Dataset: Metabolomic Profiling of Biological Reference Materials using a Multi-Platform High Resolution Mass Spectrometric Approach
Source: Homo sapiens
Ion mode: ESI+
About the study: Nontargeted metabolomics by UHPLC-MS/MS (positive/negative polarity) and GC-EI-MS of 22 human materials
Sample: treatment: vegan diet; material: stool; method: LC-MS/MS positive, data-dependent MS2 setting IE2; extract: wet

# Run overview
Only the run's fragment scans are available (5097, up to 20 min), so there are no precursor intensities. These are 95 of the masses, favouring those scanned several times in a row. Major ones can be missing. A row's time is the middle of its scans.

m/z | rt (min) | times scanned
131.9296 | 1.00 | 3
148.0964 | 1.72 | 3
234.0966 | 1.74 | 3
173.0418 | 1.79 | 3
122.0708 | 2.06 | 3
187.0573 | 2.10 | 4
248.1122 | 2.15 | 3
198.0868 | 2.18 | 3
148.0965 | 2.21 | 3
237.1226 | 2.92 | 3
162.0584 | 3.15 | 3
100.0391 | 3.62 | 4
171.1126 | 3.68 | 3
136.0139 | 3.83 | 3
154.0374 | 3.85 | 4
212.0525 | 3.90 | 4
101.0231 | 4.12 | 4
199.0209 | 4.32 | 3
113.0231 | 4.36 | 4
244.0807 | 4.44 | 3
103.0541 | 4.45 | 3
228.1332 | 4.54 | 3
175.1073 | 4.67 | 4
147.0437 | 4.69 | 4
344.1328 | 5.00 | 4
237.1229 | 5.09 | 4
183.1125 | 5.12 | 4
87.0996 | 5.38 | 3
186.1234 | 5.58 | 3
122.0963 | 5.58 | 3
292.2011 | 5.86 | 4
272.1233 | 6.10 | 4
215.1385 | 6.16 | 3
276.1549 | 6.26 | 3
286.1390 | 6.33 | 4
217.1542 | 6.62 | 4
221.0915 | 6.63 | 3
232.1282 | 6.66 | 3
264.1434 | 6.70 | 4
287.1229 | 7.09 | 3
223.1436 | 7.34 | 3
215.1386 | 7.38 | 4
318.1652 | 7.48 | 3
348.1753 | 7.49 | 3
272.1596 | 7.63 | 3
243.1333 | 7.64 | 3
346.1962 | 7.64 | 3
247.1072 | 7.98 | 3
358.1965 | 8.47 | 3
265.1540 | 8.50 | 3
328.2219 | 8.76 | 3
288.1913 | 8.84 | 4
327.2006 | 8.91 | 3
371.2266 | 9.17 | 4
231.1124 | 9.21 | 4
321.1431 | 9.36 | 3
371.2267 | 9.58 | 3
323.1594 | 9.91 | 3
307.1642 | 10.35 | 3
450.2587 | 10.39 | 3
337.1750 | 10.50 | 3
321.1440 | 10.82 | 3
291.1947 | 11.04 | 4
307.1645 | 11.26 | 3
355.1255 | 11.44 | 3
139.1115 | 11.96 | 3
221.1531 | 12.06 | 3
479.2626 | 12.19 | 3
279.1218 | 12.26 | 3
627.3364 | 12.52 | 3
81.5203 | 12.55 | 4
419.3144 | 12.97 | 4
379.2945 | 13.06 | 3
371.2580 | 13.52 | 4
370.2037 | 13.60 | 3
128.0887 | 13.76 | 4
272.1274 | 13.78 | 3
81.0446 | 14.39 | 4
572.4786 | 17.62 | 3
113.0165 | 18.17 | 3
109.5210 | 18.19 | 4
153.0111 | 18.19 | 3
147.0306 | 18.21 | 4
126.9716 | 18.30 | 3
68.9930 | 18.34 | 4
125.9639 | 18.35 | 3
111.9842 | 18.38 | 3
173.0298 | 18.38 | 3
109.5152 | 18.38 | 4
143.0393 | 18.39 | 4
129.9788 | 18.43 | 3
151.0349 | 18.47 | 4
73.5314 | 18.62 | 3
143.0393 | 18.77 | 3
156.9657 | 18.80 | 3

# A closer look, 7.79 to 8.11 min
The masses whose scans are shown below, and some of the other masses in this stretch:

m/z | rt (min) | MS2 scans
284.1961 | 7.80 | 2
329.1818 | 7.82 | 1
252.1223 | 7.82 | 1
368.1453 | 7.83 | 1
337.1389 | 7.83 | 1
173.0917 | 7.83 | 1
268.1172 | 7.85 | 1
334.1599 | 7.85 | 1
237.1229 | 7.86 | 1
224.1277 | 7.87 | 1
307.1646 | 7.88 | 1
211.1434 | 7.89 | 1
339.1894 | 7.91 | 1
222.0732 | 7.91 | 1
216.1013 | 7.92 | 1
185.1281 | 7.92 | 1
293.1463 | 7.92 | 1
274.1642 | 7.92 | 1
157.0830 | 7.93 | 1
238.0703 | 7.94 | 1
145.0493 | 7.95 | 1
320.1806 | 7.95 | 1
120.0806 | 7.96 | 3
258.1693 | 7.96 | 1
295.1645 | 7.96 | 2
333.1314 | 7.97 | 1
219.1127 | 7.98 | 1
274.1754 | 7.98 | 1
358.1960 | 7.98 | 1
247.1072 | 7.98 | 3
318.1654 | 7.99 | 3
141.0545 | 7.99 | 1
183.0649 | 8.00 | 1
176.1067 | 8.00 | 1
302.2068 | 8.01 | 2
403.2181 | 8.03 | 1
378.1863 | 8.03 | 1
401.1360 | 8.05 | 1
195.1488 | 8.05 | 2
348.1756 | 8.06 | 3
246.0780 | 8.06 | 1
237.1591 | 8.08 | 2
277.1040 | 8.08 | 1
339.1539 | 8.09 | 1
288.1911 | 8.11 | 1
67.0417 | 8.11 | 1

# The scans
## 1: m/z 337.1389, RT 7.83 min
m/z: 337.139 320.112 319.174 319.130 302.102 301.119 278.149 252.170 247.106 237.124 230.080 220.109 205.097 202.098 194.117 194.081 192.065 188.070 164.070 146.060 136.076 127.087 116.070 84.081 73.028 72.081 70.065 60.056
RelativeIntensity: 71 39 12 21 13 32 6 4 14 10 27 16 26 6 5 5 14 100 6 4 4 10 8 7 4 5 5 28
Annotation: Likely formula C16H20N2O6 ([M+H]+, ion C16H21N2O6+). Confidence 0.89.
Assigned peaks: 70.065 = C4H8N+ | 72.081 = C4H10N+ | 73.028 = C3H5O2+ | 84.081 = C5H10N+ | 116.070 = C5H10NO2+ | 127.087 = C6H11N2O+ | 164.070 = C9H10NO2+ | 188.070 = C11H10NO2+ | 192.065 = C10H10NO3+ | 194.081 = C10H12NO3+ | 194.117 = C11H16NO2+ | 205.097 = C11H13N2O2+ | 220.109 = C13H16O3+• | 230.080 = C13H12NO3+ | 237.124 = C12H17N2O3+ | 302.102 = C16H16NO5+ (H2O + NH3 lost) | 320.112 = C16H18NO6+ (NH3 lost) | 337.139 = C16H21N2O6+ (precursor)
Candidates for C16H20N2O6 [M+H]+, with the chance of each: NC(Cc1cn(C2OC(CO)C(O)C2O)c2ccccc12)C(=O)O (in silico) (0.19) | NC(Cc1cn(C2OCC(O)C(O)C2O)c2ccccc12)C(=O)O (0.14) | not listed (0.67)

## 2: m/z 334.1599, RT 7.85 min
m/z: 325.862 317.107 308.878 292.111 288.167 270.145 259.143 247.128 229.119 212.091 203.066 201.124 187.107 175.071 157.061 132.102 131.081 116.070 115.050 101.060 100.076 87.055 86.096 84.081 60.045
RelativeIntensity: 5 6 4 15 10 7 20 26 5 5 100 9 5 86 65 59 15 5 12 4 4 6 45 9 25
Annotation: [M+H]+ of C13H23N3O7; a weak lead is Ser-Asp-Leu, CC(C)CC(NC(=O)C(CC(=O)O)NC(=O)C(N)CO)C(=O)O or something close to it. Confidence 0.51.
Assigned peaks: 60.045 = C2H6NO+ | 84.081 = C5H10N+ | 86.096 = C5H12N+ | 87.055 = C3H7N2O+ | 100.076 = C5H10NO+ | 115.050 = C4H7N2O2+ | 116.070 = C5H10NO2+ | 131.081 = C5H11N2O2+ | 132.102 = C6H14NO2+ | 157.061 = C6H9N2O3+ | 175.071 = C6H11N2O4+ | 187.107 = C8H15N2O3+ | 201.124 = C9H17N2O3+ | 203.066 = C7H11N2O5+ | 212.091 = C10H14NO4+ | 229.119 = C10H17N2O4+ | 247.128 = C10H19N2O5+ (C3H5NO2 lost) | 270.145 = C12H20N3O4+ (CH2O2 + H2O lost)
Candidates for C13H23N3O7 [M+H]+, with the chance of each: Ser-Asp-Leu, CC(C)CC(NC(=O)C(CC(=O)O)NC(=O)C(N)CO)C(=O)O (0.23) | Ser-Asp-Ile, CCC(C)C(NC(=O)C(CC(=O)O)NC(=O)C(N)CO)C(=O)O (0.08) | not listed (0.69)

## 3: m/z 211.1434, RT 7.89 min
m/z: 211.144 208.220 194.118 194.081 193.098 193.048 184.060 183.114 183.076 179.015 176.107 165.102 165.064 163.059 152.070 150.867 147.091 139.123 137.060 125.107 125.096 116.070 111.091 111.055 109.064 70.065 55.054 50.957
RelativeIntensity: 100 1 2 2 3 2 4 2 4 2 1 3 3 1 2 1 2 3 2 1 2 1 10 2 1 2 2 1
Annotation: Composition C11H19N2O2+; not identified further. Confidence 0.93.
Assigned peaks: 55.054 = C4H7+ | 70.065 = C4H8N+ | 109.064 = C7H9O+ | 111.055 = C5H7N2O+ | 111.091 = C6H11N2+ | 116.070 = C5H10NO2+ (C6H9N lost) | 125.096 = C8H13O+ (C3H6N2O lost) | 125.107 = C7H13N2+ (C4H6O2 lost) | 137.060 = C8H9O2+ (C3H10N2 lost) | 139.123 = C8H15N2+ (C3H4O2 lost) | 147.091 = C9H11N2+ | 152.070 = C8H10NO2+ (C3H9N lost) | 165.102 = C9H13N2O+ (C2H6O lost) | 176.107 = C11H14NO+ (H2O + NH3 lost) | 183.114 = C9H15N2O2+ (C2H4 lost) | 194.118 = C11H16NO2+ (NH3 lost) | 211.144 = C11H19N2O2+ (precursor)

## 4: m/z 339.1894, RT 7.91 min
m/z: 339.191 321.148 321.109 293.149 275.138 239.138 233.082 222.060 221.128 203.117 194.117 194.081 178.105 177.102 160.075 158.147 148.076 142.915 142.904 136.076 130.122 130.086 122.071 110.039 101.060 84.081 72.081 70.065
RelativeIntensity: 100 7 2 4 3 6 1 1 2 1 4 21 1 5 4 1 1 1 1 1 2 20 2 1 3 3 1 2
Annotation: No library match. Formula: undetermined. Low-mass fragments fit 136.076 C8H10NO+, 130.086 C6H12NO2+, 122.071 C6H8N3+, 101.060 C5H9O2+, 84.081 C5H10N+, 72.081 C4H10N+, 70.065 C4H8N+.

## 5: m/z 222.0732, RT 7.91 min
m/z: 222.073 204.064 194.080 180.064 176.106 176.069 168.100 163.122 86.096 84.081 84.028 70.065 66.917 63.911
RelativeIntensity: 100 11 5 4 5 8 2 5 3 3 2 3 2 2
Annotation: Composition C9H13NNaO4+; not identified further. This ion alone may not settle the call.

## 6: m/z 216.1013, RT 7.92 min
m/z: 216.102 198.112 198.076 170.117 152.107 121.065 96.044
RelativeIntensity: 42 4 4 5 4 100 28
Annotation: Tentative composition C13H14NO2+. Confidence 0.88.
Assigned peaks: 96.044 = C5H6NO+ | 121.065 = C8H9O+ (C5H5NO lost) | 216.102 = C13H14NO2+ (precursor)

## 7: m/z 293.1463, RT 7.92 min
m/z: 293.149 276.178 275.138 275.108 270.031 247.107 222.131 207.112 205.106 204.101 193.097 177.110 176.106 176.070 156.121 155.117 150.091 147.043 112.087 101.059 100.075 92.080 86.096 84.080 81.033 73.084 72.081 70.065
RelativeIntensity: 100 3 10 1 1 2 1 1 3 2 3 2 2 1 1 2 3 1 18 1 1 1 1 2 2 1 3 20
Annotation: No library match. Formula: undetermined. Low-mass fragments fit 150.091 C9H12NO+, 112.087 C5H10N3+, 100.075 C5H10NO+, 86.096 C5H12N+, 84.080 C5H10N+, 81.033 C5H5O+, 72.081 C4H10N+, 70.065 C4H8N+. Possible markers: 70.065 (proline immonium).

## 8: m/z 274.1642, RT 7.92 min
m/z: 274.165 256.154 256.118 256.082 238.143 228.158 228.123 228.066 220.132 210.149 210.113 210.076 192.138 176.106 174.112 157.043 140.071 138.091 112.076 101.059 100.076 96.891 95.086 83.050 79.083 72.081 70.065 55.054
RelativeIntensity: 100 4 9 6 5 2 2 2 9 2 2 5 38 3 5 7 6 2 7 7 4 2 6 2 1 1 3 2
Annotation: Likely formula C13H23NO5 ([M+H]+, ion C13H24NO5+). Confidence 0.84.
Assigned peaks: 55.054 = C4H7+ | 70.065 = C4H8N+ | 83.050 = C5H7O+ | 95.086 = C7H11+ | 100.076 = C5H10NO+ | 101.059 = C5H9O2+ | 112.076 = C6H10NO+ | 138.091 = C8H12NO+ | 140.071 = C7H10NO2+ | 174.112 = C8H16NO3+ | 176.106 = C11H14NO+ | 192.138 = C12H18NO+ | 210.113 = C11H16NO3+ | 210.149 = C12H20NO2+ (CH2O2 + H2O lost) | 220.132 = C13H18NO2+ (3 H2O lost) | 228.123 = C11H18NO4+ (C2H6O lost) | 228.158 = C12H22NO3+ (CH2O2 lost) | 238.143 = C13H20NO3+ (2 H2O lost) | 256.154 = C13H22NO4+ (H2O lost) | 274.165 = C13H24NO5+ (precursor)

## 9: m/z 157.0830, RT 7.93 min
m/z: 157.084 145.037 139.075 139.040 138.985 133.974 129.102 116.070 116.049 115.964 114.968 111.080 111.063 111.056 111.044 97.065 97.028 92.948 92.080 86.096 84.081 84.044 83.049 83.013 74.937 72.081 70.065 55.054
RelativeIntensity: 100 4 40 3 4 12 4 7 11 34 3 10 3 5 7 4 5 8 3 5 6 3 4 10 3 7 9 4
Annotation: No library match. Formula: undetermined. Low-mass fragments fit 116.070 C5H10NO2+, 111.056 C5H7N2O+, 111.044 C6H7O2+, 97.028 C5H5O2+, 84.081 C5H10N+, 84.044 C4H6NO+, 83.013 C4H3O2+.

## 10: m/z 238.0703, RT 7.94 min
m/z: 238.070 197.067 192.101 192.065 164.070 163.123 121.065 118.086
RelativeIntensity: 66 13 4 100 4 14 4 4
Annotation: Likely formula C11H11NO5 ([M+H]+, ion C11H12NO5+). Confidence 0.73.
Assigned peaks: 192.065 = C10H10NO3+ (CH2O2 lost) | 238.070 = C11H12NO5+ (precursor)

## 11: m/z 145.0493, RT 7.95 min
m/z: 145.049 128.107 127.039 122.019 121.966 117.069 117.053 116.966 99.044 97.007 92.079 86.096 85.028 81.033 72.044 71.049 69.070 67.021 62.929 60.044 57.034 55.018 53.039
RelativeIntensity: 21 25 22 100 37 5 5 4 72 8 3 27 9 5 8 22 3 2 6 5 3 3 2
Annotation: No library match. Formula: undetermined. Losses from the precursor: H2O to 127.039, CH2O2 to 99.044, C2H2O3 to 71.049. Low-mass fragments fit 127.039 C6H7O3+, 99.044 C5H7O2+, 85.028 C4H5O2+, 81.033 C5H5O+, 72.044 C3H6NO+, 71.049 C4H7O+.

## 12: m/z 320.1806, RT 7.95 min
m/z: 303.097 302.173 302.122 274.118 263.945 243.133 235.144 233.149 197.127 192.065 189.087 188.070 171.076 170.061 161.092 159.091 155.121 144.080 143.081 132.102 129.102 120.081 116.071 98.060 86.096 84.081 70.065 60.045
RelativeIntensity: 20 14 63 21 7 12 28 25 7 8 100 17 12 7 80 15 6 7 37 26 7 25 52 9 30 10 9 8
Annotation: Likely formula C13H25N3O6 ([M+H]+, ion C13H26N3O6+). Confidence 0.95.
Assigned peaks: 60.045 = C2H6NO+ | 70.065 = C4H8N+ | 84.081 = C5H10N+ | 86.096 = C5H12N+ | 98.060 = C5H8NO+ | 116.071 = C5H10NO2+ | 120.081 = C8H10N+ | 129.102 = C6H13N2O+ | 132.102 = C6H14NO2+ | 143.081 = C6H11N2O2+ | 144.080 = C10H10N+ | 159.091 = C10H11N2+ | 161.092 = C6H13N2O3+ | 170.061 = C11H8NO+ | 171.076 = C7H11N2O3+ | 188.070 = C11H10NO2+ | 189.087 = C7H13N2O4+ | 192.065 = C10H10NO3+ | 197.127 = C10H17N2O2+ | 233.149 = C10H21N2O4+ (C3H5NO2 lost)

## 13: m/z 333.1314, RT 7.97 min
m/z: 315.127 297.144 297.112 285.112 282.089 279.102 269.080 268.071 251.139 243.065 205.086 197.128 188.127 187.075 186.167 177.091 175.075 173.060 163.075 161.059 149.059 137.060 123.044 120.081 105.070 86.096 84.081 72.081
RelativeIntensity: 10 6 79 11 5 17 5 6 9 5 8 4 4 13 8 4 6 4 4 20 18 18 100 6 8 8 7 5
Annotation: Likely formula C18H20O6 ([M+H]+, ion C18H21O6+). Confidence 0.82.
Assigned peaks: 105.070 = C8H9+ | 123.044 = C7H7O2+ | 137.060 = C8H9O2+ | 149.059 = C9H9O2+ | 161.059 = C10H9O2+ | 173.060 = C11H9O2+ | 175.075 = C11H11O2+ | 187.075 = C12H11O2+ | 205.086 = C12H13O3+ | 243.065 = C14H11O4+ (C4H10O2 lost) | 269.080 = C16H13O4+ | 279.102 = C18H15O3+ (3 H2O lost) | 285.112 = C17H17O4+ (CH4O2 lost) | 297.112 = C18H17O4+ (2 H2O lost)
Candidates for C18H20O6 [M+H]+, with the chance of each: OCC1C(Cc2ccc(O)c(O)c2)COC1c1ccc(O)c(O)c1 (in silico) (0.09) | OCC(=Cc1ccc(O)c(O)c1)C(CO)Cc1ccc(O)c(O)c1 (0.06) | not listed (0.85)

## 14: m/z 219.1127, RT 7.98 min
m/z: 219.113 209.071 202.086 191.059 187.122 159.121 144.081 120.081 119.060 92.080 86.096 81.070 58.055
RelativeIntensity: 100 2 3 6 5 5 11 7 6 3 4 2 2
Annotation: Likely formula C12H14N2O2 ([M+H]+, ion C12H15N2O2+). Confidence 0.83.
Assigned peaks: 81.070 = C6H9+ | 119.060 = C7H7N2+ | 120.081 = C8H10N+ (C4H5NO2 lost) | 144.081 = C10H10N+ (C2H5NO2 lost) | 202.086 = C12H12NO2+ (NH3 lost) | 219.113 = C12H15N2O2+ (precursor)

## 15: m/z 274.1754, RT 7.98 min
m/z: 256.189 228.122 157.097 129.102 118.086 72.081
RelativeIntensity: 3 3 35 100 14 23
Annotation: Likely formula C12H23N3O4 ([M+H]+, ion C12H24N3O4+). Confidence 0.99.
Assigned peaks: 72.081 = C4H10N+ | 118.086 = C5H12NO2+ | 129.102 = C6H13N2O+ | 157.097 = C7H13N2O2+
Candidates for C12H23N3O4 [M+H]+, with the chance of each: Gly-Val-Val, CC(C)C(NC(=O)C(NC(=O)CN)C(C)C)C(=O)O (0.45) | Val-Gly-Val, CC(C)C(N)C(=O)NCC(=O)NC(C(=O)O)C(C)C (0.05) | not listed (0.50)

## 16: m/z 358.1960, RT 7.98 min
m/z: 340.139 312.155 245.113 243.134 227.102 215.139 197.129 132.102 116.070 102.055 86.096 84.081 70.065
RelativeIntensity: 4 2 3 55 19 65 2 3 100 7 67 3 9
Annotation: [M+H]+ of C16H27N3O6; a weak lead is Ile-Glu-Pro, CCC(C)C(N)C(=O)NC(CCC(=O)O)C(=O)N1CCCC1C(=O)O or something close to it. Confidence 0.52.
Assigned peaks: 70.065 = C4H8N+ | 86.096 = C5H12N+ | 102.055 = C4H8NO2+ | 116.070 = C5H10NO2+ | 215.139 = C10H19N2O3+ | 227.102 = C10H15N2O4+ | 243.134 = C11H19N2O4+
Candidates for C16H27N3O6 [M+H]+, with the chance of each: Ile-Glu-Pro, CCC(C)C(N)C(=O)NC(CCC(=O)O)C(=O)N1CCCC1C(=O)O (0.26) | Leu-Glu-Pro, CC(C)CC(N)C(=O)NC(CCC(=O)O)C(=O)N1CCCC1C(=O)O (0.08) | not listed (0.66)

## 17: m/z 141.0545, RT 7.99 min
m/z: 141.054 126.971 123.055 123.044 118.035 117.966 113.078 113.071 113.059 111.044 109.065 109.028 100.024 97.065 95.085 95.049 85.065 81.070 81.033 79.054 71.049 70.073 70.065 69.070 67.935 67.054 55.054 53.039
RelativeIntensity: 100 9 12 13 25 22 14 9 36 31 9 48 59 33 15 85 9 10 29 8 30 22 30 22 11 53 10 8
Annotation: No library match. Formula: undetermined. Losses from the precursor: CO to 113.059, CH4O to 109.028, CH2O2 to 95.049, C2H2O3 to 67.054. Low-mass fragments fit 123.044 C7H7O2+, 113.059 C6H9O2+, 111.044 C6H7O2+, 109.065 C7H9O+, 109.028 C6H5O2+, 97.065 C6H9O+, 95.049 C6H7O+, 85.065 C5H9O+, 81.070 C6H9+, 81.033 C5H5O+, 79.054 C6H7+, 71.049 C4H7O+, 69.070 C5H9+, 67.054 C5H7+, 55.054 C4H7+, 53.039 C4H5+.

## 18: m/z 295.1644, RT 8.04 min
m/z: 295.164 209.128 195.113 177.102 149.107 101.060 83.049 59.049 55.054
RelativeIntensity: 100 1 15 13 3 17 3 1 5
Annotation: Composition C15H23N2O4+; not identified further. Confidence 0.95.
Assigned peaks: 55.054 = C4H7+ | 59.049 = C3H7O+ | 83.049 = C5H7O+ | 101.060 = C5H9O2+ | 149.107 = C9H13N2+ | 177.102 = C10H13N2O+ | 195.113 = C10H15N2O2+ | 295.164 = C15H23N2O4+ (precursor)

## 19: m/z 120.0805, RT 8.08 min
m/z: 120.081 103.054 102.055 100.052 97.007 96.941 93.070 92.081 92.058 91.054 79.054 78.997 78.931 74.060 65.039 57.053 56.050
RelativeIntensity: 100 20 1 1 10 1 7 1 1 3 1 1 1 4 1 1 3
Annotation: Composition C8H10N+; not identified further. May be an in-source fragment. Confidence 1.00.
Assigned peaks: 56.050 = C3H6N+ (C5H4 lost) | 65.039 = C5H5+ (C3H5N lost) | 79.054 = C6H7+ (C2H3N lost) | 91.054 = C7H7+ (CH3N lost) | 93.070 = C7H9+ (HCN lost) | 103.054 = C8H7+ (NH3 lost) | 120.081 = C8H10N+ (precursor)

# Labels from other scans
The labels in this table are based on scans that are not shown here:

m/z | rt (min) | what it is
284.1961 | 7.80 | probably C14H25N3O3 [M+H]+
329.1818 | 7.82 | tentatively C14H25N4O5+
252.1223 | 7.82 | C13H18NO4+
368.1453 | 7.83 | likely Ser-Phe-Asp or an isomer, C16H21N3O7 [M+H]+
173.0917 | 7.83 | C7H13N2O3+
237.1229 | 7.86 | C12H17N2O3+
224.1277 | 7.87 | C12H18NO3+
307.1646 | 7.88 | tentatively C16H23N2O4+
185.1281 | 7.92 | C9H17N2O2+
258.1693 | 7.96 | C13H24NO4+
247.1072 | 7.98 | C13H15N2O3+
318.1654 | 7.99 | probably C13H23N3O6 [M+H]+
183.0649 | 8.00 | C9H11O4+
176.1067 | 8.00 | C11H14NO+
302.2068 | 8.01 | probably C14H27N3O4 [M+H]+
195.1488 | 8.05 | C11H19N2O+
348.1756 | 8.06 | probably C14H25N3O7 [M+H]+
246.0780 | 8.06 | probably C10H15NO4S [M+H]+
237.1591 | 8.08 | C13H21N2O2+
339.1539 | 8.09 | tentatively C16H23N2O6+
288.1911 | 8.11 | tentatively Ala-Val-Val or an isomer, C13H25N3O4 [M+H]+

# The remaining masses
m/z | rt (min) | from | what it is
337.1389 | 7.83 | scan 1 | probably C16H20N2O6 [M+H]+
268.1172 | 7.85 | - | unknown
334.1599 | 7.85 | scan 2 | tentatively Ser-Asp-Leu or an isomer, C13H23N3O7 [M+H]+
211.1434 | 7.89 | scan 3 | C11H19N2O2+
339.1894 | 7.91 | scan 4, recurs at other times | unknown (perhaps background, or a peak's tail)
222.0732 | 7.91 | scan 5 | probably C9H13NNaO4+
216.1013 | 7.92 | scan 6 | tentatively C13H14NO2+
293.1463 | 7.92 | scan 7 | unknown
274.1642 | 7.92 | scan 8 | probably C13H23NO5 [M+H]+
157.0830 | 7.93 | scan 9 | unknown
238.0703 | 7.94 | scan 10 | probably C11H11NO5 [M+H]+
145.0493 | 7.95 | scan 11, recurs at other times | unknown (perhaps background, or a peak's tail)
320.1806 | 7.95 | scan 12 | probably C13H25N3O6 [M+H]+
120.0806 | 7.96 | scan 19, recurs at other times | C8H10N+ (perhaps background, or a peak's tail)
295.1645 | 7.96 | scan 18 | C15H23N2O4+
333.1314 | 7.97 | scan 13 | probably C18H20O6 [M+H]+
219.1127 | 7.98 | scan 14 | probably C12H14N2O2 [M+H]+
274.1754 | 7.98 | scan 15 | probably C12H23N3O4 [M+H]+
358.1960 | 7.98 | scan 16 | tentatively Ile-Glu-Pro or an isomer, C16H27N3O6 [M+H]+
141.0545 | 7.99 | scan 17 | unknown
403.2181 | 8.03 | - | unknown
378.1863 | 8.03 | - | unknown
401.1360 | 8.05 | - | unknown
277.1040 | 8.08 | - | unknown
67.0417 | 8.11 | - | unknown